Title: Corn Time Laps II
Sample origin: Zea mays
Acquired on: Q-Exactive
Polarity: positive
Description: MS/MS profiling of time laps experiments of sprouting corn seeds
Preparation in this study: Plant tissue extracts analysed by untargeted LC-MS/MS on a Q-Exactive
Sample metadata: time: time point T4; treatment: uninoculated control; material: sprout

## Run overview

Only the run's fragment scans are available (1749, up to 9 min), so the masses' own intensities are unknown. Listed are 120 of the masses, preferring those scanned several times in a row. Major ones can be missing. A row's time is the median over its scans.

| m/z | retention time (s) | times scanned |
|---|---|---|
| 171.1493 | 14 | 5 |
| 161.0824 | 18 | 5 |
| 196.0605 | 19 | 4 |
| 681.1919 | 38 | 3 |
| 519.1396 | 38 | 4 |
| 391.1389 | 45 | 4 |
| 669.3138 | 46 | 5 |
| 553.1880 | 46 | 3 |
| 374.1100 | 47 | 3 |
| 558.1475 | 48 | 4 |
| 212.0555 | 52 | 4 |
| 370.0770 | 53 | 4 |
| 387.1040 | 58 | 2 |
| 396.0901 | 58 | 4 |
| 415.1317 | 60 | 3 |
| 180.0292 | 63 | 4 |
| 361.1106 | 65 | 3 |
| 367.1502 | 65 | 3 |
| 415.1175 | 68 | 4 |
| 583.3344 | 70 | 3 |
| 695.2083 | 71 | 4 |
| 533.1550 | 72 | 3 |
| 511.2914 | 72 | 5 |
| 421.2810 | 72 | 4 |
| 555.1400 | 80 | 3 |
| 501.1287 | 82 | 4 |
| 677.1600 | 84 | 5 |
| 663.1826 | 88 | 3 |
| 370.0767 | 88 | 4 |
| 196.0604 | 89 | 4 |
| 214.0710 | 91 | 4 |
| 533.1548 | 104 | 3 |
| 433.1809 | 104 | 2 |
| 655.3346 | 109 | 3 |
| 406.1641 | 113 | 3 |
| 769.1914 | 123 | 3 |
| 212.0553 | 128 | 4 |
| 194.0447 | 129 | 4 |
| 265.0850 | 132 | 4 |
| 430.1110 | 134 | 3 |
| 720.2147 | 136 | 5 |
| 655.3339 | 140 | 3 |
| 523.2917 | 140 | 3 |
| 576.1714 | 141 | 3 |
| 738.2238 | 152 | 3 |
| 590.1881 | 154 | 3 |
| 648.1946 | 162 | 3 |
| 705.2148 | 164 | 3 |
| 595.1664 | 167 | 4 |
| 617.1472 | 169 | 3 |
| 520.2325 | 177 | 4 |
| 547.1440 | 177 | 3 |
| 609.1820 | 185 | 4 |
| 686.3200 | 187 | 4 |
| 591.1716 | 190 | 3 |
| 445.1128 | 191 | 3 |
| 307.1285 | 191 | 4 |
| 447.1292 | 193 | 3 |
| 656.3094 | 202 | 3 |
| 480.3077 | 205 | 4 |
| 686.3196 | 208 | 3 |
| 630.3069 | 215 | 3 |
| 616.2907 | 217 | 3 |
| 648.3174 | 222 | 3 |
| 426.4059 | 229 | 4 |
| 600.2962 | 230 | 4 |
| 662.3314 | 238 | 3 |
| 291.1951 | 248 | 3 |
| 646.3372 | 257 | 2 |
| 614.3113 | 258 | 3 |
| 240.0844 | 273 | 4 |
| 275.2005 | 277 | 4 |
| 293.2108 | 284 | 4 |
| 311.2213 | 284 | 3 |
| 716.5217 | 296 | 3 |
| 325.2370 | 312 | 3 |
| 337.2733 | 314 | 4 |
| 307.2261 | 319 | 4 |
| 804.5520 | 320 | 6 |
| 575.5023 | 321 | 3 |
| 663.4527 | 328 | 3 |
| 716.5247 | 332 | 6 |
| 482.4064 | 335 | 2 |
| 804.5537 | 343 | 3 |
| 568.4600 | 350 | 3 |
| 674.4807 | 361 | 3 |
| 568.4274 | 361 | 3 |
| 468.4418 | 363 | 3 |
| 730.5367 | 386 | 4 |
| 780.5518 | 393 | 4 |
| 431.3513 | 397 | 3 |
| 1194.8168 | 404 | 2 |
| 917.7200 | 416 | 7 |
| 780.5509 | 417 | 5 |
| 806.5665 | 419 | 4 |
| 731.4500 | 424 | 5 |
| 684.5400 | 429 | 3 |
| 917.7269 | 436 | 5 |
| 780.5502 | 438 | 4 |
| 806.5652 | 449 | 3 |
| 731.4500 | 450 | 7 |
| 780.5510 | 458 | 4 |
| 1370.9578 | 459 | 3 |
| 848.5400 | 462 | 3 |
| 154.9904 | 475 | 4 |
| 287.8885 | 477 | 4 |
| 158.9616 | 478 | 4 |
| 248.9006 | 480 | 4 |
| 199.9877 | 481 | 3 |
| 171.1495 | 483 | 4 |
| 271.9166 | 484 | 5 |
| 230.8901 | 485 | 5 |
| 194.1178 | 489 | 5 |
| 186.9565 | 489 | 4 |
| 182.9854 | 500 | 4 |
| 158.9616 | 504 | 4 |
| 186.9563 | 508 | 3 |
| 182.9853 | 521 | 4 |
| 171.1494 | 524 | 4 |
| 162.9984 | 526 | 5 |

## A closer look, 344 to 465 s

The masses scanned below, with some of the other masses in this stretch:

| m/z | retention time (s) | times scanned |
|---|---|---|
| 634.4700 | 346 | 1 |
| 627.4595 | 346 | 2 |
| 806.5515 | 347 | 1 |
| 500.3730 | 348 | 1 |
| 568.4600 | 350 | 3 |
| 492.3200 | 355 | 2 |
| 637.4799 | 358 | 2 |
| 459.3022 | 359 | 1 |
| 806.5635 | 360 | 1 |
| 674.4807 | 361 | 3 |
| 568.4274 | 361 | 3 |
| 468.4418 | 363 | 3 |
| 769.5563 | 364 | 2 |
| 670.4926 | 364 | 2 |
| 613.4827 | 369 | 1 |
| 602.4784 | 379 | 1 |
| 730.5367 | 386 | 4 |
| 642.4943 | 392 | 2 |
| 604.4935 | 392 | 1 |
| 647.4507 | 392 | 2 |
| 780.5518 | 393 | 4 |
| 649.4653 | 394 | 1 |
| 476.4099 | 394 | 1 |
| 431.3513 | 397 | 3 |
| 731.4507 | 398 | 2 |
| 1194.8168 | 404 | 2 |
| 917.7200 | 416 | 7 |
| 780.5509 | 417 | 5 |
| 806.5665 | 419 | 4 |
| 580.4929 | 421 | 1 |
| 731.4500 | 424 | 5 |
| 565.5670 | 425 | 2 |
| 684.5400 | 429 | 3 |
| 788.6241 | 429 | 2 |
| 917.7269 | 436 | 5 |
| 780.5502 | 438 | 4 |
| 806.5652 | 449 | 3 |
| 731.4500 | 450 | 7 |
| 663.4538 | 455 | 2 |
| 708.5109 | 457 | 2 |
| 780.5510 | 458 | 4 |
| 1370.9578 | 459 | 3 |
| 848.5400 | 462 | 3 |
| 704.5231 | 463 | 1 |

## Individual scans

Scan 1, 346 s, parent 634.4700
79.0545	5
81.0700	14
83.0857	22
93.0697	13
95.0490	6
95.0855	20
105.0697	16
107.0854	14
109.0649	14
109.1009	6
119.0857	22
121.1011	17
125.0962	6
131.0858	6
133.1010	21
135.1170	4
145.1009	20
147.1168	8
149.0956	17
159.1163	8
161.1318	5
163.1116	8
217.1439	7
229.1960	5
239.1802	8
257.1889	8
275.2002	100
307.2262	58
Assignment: Best ion formula, uncertain: C37H64NO7+.
Peak formulas, by exact mass:
  79.0545: C6H7+
  81.0700: C6H9+
  83.0857: C6H11+
  93.0697: C7H9+
  95.0490: C6H7O+
  95.0855: C7H11+
  105.0697: C8H9+
  107.0854: C8H11+
  109.0649: C7H9O+
  109.1009: C8H13+
  119.0857: C9H11+
  121.1011: C9H13+
  125.0962: C8H13O+
  131.0858: C10H11+
  133.1010: C10H13+
  135.1170: C10H15+
  145.1009: C11H13+
  147.1168: C11H15+
  149.0956: C10H13O+
  159.1163: C12H15+
  161.1318: C12H17+
  163.1116: C11H15O+
  217.1439: C11H21O4+
  229.1960: C17H25+
  239.1802: C18H23+
  257.1889: C18H25O+
  275.2002: C18H27O2+
  307.2262: C19H31O3+

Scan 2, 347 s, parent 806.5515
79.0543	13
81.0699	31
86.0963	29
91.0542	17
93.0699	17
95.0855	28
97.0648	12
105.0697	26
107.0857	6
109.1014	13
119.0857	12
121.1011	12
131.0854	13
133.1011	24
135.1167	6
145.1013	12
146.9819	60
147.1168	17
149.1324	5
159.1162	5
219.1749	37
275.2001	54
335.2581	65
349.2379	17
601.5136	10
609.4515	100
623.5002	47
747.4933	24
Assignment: Low-mass fragments fit 159.1162 C12H15+, 149.1324 C11H17+, 147.1168 C11H15+, 145.1013 C11H13+, 135.1167 C10H15+, 133.1011 C10H13+, 131.0854 C10H11+, 121.1011 C9H13+, 119.0857 C9H11+, 109.1014 C8H13+, 107.0857 C8H11+, 105.0697 C8H9+, 97.0648 C6H9O+, 95.0855 C7H11+, 93.0699 C7H9+, 91.0542 C7H7+, 86.0963 C5H12N+, 81.0699 C6H9+, 79.0543 C6H7+. Formula: undetermined. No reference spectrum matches.

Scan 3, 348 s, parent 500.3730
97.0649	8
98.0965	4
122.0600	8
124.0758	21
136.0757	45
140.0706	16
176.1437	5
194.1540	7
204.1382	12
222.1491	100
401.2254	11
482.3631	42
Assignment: Composition C31H50NO4+; not identified further.
Peak formulas, by exact mass:
  97.0649: C6H9O+
  122.0600: C7H8NO+
  124.0758: C7H10NO+
  136.0757: C8H10NO+
  140.0706: C7H10NO2+
  176.1437: C12H18N+
  194.1540: C12H20NO+
  204.1382: C13H18NO+
  222.1491: C13H20NO2+
  482.3631: C31H48NO3+ loss of H2O

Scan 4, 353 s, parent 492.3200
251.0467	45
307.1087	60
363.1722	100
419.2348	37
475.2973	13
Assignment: Ranked ion formulas (unconfirmed): C30H42N3O3+ 0.23. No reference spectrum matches.

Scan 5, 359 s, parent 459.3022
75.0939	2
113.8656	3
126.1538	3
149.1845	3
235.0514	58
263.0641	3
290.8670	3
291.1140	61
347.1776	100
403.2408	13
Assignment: C28H44O3P+; most likely C28H43O3P as [M+H]+. No structure assigned. Likely class: Benzene and substituted derivatives.
Structure candidates for C28H43O3P [M+H]+, most likely first:
  bis(2,4-ditert-butylphenyl) hydrogen phosphite, CC(C)(C)c1ccc(OP(O)Oc2ccc(C(C)(C)C)cc2C(C)(C)C)c(C(C)(C)C)c1 (0.49)
  bis(3,5-ditert-butylphenyl) hydrogen phosphite, CC(C)(C)c1cc(OP(O)Oc2cc(C(C)(C)C)cc(C(C)(C)C)c2)cc(C(C)(C)C)c1 (0.03)
  bis(3,4-ditert-butylphenyl) hydrogen phosphite, CC(C)(C)c1ccc(OP(O)Oc2ccc(C(C)(C)C)c(C(C)(C)C)c2)cc1C(C)(C)C (0.03)
  none of these (0.45)
Peak formulas, by exact mass:
  235.0514: C12H12O3P+
  291.1140: C16H20O3P+
  347.1776: C20H28O3P+
  403.2408: C24H36O3P+ loss of C4H8

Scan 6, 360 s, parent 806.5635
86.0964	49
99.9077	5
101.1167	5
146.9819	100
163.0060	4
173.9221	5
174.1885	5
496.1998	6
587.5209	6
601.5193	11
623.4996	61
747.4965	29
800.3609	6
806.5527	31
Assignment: Best ion formula, uncertain: C44H82NNaO8P+.
Peak formulas, by exact mass:
  86.0964: C5H12N+
  146.9819: C2H5NaO4P+
  587.5209: C42H67O+
  747.4965: C41H73NaO8P+ loss of C3H9N

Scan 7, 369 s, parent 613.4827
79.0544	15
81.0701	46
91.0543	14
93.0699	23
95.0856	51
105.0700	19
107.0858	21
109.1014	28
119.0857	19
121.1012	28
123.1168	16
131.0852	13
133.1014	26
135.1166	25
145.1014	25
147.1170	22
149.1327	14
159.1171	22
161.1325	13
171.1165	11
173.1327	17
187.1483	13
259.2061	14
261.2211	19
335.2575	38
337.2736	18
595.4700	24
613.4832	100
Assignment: C39H65O5+; most likely C39H64O5 as [M+H]+. No structure assigned. Likely class: Glycerolipids.
Peak formulas, by exact mass:
  79.0544: C6H7+
  81.0701: C6H9+
  91.0543: C7H7+
  93.0699: C7H9+
  95.0856: C7H11+
  105.0700: C8H9+
  107.0858: C8H11+
  109.1014: C8H13+
  119.0857: C9H11+
  121.1012: C9H13+
  123.1168: C9H15+
  131.0852: C10H11+
  133.1014: C10H13+
  135.1166: C10H15+
  145.1014: C11H13+
  147.1170: C11H15+
  149.1327: C11H17+
  159.1171: C12H15+
  161.1325: C12H17+
  171.1165: C13H15+
  173.1327: C13H17+
  187.1483: C14H19+
  259.2061: C18H27O+
  261.2211: C18H29O+
  335.2575: C21H35O3+
  337.2736: C21H37O3+
  595.4700: C39H63O4+ loss of H2O
  613.4832: precursor

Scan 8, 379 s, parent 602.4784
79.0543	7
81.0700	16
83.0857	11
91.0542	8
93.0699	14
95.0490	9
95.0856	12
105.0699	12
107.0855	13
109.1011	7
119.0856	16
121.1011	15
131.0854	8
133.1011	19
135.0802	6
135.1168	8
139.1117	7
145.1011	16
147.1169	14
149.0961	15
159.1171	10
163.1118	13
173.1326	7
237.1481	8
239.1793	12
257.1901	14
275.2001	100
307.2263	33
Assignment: Best ion formula, uncertain: C37H64NO5+.
Peak formulas, by exact mass:
  79.0543: C6H7+
  81.0700: C6H9+
  83.0857: C6H11+
  91.0542: C7H7+
  93.0699: C7H9+
  95.0490: C6H7O+
  95.0856: C7H11+
  105.0699: C8H9+
  107.0855: C8H11+
  109.1011: C8H13+
  119.0856: C9H11+
  121.1011: C9H13+
  131.0854: C10H11+
  133.1011: C10H13+
  135.0802: C9H11O+
  135.1168: C10H15+
  139.1117: C9H15O+
  145.1011: C11H13+
  147.1169: C11H15+
  149.0961: C10H13O+
  159.1171: C12H15+
  163.1118: C11H15O+
  173.1326: C13H17+
  237.1481: C14H21O3+
  239.1793: C18H23+
  257.1901: C18H25O+
  275.2001: C18H27O2+
  307.2263: C19H31O3+

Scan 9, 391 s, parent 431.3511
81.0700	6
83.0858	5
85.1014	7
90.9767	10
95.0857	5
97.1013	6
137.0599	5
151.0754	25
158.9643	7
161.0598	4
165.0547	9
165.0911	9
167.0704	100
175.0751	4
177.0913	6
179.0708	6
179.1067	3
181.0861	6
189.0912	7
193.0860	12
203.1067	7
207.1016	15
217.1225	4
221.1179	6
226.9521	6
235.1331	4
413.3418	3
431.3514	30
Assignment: Composition C28H47O3+; not identified further.
Peak formulas, by exact mass:
  81.0700: C6H9+
  83.0858: C6H11+
  85.1014: C6H13+
  95.0857: C7H11+
  97.1013: C7H13+
  137.0599: C8H9O2+
  151.0754: C9H11O2+
  165.0547: C9H9O3+
  165.0911: C10H13O2+
  167.0704: C9H11O3+
  177.0913: C11H13O2+
  179.0708: C10H11O3+
  181.0861: C10H13O3+
  189.0912: C12H13O2+
  193.0860: C11H13O3+
  203.1067: C13H15O2+
  207.1016: C12H15O3+
  221.1179: C13H17O3+
  431.3514: precursor

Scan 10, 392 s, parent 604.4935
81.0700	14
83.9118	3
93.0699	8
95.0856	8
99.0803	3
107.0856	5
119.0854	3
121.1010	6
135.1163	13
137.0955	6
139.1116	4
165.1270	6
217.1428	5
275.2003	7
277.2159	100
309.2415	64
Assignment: Best ion formula, uncertain: C37H66NO5+.
Peak formulas, by exact mass:
  81.0700: C6H9+
  93.0699: C7H9+
  95.0856: C7H11+
  107.0856: C8H11+
  121.1010: C9H13+
  135.1163: C10H15+
  137.0955: C9H13O+
  139.1116: C9H15O+
  165.1270: C11H17O+
  217.1428: C11H21O4+
  275.2003: C18H27O2+
  277.2159: C18H29O2+
  309.2415: C19H33O3+

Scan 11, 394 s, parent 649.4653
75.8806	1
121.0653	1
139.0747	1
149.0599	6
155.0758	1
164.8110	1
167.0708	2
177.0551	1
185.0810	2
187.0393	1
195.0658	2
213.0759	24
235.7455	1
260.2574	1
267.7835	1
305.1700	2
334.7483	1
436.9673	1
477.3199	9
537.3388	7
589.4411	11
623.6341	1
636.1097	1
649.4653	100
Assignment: C36H66NaO8+; most likely C36H66O8 as [M+Na]+. No structure assigned. Likely class: Carboxylic acids and derivatives.
Peak formulas, by exact mass:
  121.0653: C8H9O+
  139.0747: C8H11O2+
  149.0599: C9H9O2+
  167.0708: C9H11O3+
  177.0551: C10H9O3+
  185.0810: C9H13O4+
  187.0393: C11H7O3+
  195.0658: C10H11O4+
  213.0759: C10H13O5+
  477.3199: C26H46NaO6+
  537.3388: C28H50NaO8+
  649.4653: precursor

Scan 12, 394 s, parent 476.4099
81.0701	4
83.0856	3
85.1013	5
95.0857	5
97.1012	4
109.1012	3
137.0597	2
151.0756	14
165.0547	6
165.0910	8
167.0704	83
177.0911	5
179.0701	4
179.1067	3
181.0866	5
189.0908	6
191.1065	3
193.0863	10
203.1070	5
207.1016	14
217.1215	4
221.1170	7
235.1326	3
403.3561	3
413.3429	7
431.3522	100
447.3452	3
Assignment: Formula only (level 4): C30H53NO3, [M+H]+.
Peak formulas, by exact mass:
  81.0701: C6H9+
  85.1013: C6H13+
  95.0857: C7H11+
  151.0756: C9H11O2+
  165.0547: C9H9O3+
  165.0910: C10H13O2+
  167.0704: C9H11O3+
  177.0911: C11H13O2+
  179.0701: C10H11O3+
  181.0866: C10H13O3+
  189.0908: C12H13O2+
  193.0863: C11H13O3+
  203.1070: C13H15O2+
  207.1016: C12H15O3+
  221.1170: C13H17O3+
  413.3429: C28H45O2+
  431.3522: C28H47O3+ loss of C2H7N

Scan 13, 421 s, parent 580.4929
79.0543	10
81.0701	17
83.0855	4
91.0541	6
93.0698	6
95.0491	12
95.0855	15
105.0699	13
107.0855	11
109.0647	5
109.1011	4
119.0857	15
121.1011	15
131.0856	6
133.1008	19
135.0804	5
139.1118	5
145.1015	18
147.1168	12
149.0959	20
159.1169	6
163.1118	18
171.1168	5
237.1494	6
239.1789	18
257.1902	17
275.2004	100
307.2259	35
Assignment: Best ion formula, uncertain: C35H66NO5+.
Peak formulas, by exact mass:
  79.0543: C6H7+
  81.0701: C6H9+
  83.0855: C6H11+
  91.0541: C7H7+
  93.0698: C7H9+
  95.0491: C6H7O+
  95.0855: C7H11+
  105.0699: C8H9+
  107.0855: C8H11+
  109.0647: C7H9O+
  109.1011: C8H13+
  119.0857: C9H11+
  121.1011: C9H13+
  131.0856: C10H11+
  133.1008: C10H13+
  135.0804: C9H11O+
  139.1118: C9H15O+
  145.1015: C11H13+
  147.1168: C11H15+
  149.0959: C10H13O+
  159.1169: C12H15+
  163.1118: C11H15O+
  171.1168: C13H15+
  237.1494: C14H21O3+
  239.1789: C18H23+
  257.1902: C18H25O+
  275.2004: C18H27O2+
  307.2259: C19H31O3+

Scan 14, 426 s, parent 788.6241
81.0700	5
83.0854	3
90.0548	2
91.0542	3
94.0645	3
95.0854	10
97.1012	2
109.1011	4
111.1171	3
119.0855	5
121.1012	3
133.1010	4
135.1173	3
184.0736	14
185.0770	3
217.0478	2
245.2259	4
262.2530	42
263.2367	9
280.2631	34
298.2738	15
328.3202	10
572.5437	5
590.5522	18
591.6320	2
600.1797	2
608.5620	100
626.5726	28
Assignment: Tentatively the lipid HexCer 38:1;O4 (C44H85NO10, [M+H]+).
Peak formulas, by exact mass:
  81.0700: C6H9+
  95.0854: C7H11+
  119.0855: C9H11+
  133.1010: C10H13+
  262.2530: C18H32N+
  263.2367: C18H31O+
  280.2631: C18H34NO+
  298.2738: C18H36NO2+
  328.3202: C20H42NO2+
  590.5522: C38H72NO3+
  608.5620: C38H74NO4+
  626.5726: C38H76NO5+

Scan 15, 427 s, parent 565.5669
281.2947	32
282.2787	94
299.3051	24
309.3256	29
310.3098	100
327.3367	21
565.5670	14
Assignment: Composition C36H73N2O2+; not identified further. Likely class: Fatty Acyls.
Peak formulas, by exact mass:
  281.2947: C18H37N2+
  282.2787: C18H36NO+
  299.3051: C18H39N2O+
  309.3256: C20H41N2+
  310.3098: C20H40NO+
  327.3367: C20H43N2O+
  565.5670: precursor

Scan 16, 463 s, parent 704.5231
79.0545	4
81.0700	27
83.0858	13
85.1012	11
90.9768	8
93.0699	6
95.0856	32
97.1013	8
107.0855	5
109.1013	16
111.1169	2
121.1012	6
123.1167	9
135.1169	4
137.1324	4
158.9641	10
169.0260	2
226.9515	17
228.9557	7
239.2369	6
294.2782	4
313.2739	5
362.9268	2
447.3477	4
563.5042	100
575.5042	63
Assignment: Level 3: PE 33:1 | C38H74NO8P | [M+H]+. Only the total of carbons and double bonds is known.
Peak formulas, by exact mass:
  81.0700: C6H9+
  83.0858: C6H11+
  85.1012: C6H13+
  93.0699: C7H9+
  95.0856: C7H11+
  97.1013: C7H13+
  107.0855: C8H11+
  109.1013: C8H13+
  121.1012: C9H13+
  123.1167: C9H15+
  135.1169: C10H15+
  137.1324: C10H17+
  239.2369: C16H31O+
  313.2739: C19H37O3+
  563.5042: C36H67O4+
  575.5042: C37H67O4+

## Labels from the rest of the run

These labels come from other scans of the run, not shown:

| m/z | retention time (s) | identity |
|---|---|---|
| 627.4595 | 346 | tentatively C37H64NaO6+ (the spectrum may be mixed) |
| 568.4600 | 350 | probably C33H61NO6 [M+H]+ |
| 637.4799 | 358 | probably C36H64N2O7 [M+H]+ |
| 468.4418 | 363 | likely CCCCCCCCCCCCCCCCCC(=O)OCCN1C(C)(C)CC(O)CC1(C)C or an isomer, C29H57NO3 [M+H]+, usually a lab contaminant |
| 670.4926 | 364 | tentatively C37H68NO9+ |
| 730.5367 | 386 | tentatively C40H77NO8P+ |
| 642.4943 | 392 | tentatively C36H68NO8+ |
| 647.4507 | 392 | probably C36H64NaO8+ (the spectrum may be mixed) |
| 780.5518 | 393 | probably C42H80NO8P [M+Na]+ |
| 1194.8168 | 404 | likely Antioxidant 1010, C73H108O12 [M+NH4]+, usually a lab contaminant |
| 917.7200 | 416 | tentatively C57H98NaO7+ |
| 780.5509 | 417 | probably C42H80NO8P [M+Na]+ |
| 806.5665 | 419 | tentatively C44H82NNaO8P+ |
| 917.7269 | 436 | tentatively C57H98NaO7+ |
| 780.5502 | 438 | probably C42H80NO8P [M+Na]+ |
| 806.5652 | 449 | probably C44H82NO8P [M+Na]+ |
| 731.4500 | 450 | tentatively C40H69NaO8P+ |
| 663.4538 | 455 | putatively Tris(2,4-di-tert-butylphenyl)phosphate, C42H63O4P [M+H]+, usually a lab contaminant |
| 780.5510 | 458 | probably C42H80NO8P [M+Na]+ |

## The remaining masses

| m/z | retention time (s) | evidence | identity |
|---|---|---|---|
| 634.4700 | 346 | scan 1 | tentatively C37H64NO7+ |
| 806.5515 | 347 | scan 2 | not assigned |
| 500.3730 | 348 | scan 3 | C31H50NO4+ |
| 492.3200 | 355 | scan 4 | not assigned |
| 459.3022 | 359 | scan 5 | probably C28H43O3P [M+H]+ |
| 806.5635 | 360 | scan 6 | tentatively C44H82NNaO8P+ |
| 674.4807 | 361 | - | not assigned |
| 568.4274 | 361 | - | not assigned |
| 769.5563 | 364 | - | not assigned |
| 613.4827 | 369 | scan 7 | probably C39H64O5 [M+H]+ |
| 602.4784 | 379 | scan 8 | tentatively C37H64NO5+ |
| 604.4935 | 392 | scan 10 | tentatively C37H66NO5+ |
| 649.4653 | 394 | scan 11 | probably C36H66O8 [M+Na]+ |
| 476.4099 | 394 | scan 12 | probably C30H53NO3 [M+H]+ |
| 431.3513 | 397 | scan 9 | C28H47O3+ |
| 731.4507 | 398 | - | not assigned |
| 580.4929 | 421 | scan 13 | tentatively C35H66NO5+ |
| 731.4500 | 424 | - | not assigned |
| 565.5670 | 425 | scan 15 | C36H73N2O2+ |
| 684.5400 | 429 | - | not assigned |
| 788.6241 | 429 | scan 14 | tentatively HexCer 38:1;O4, C44H85NO10 [M+H]+ |
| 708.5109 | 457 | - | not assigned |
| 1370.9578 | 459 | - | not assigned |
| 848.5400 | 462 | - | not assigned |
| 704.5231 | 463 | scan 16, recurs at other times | PE 33:1, C38H74NO8P [M+H]+ (perhaps background, or a peak's tail) |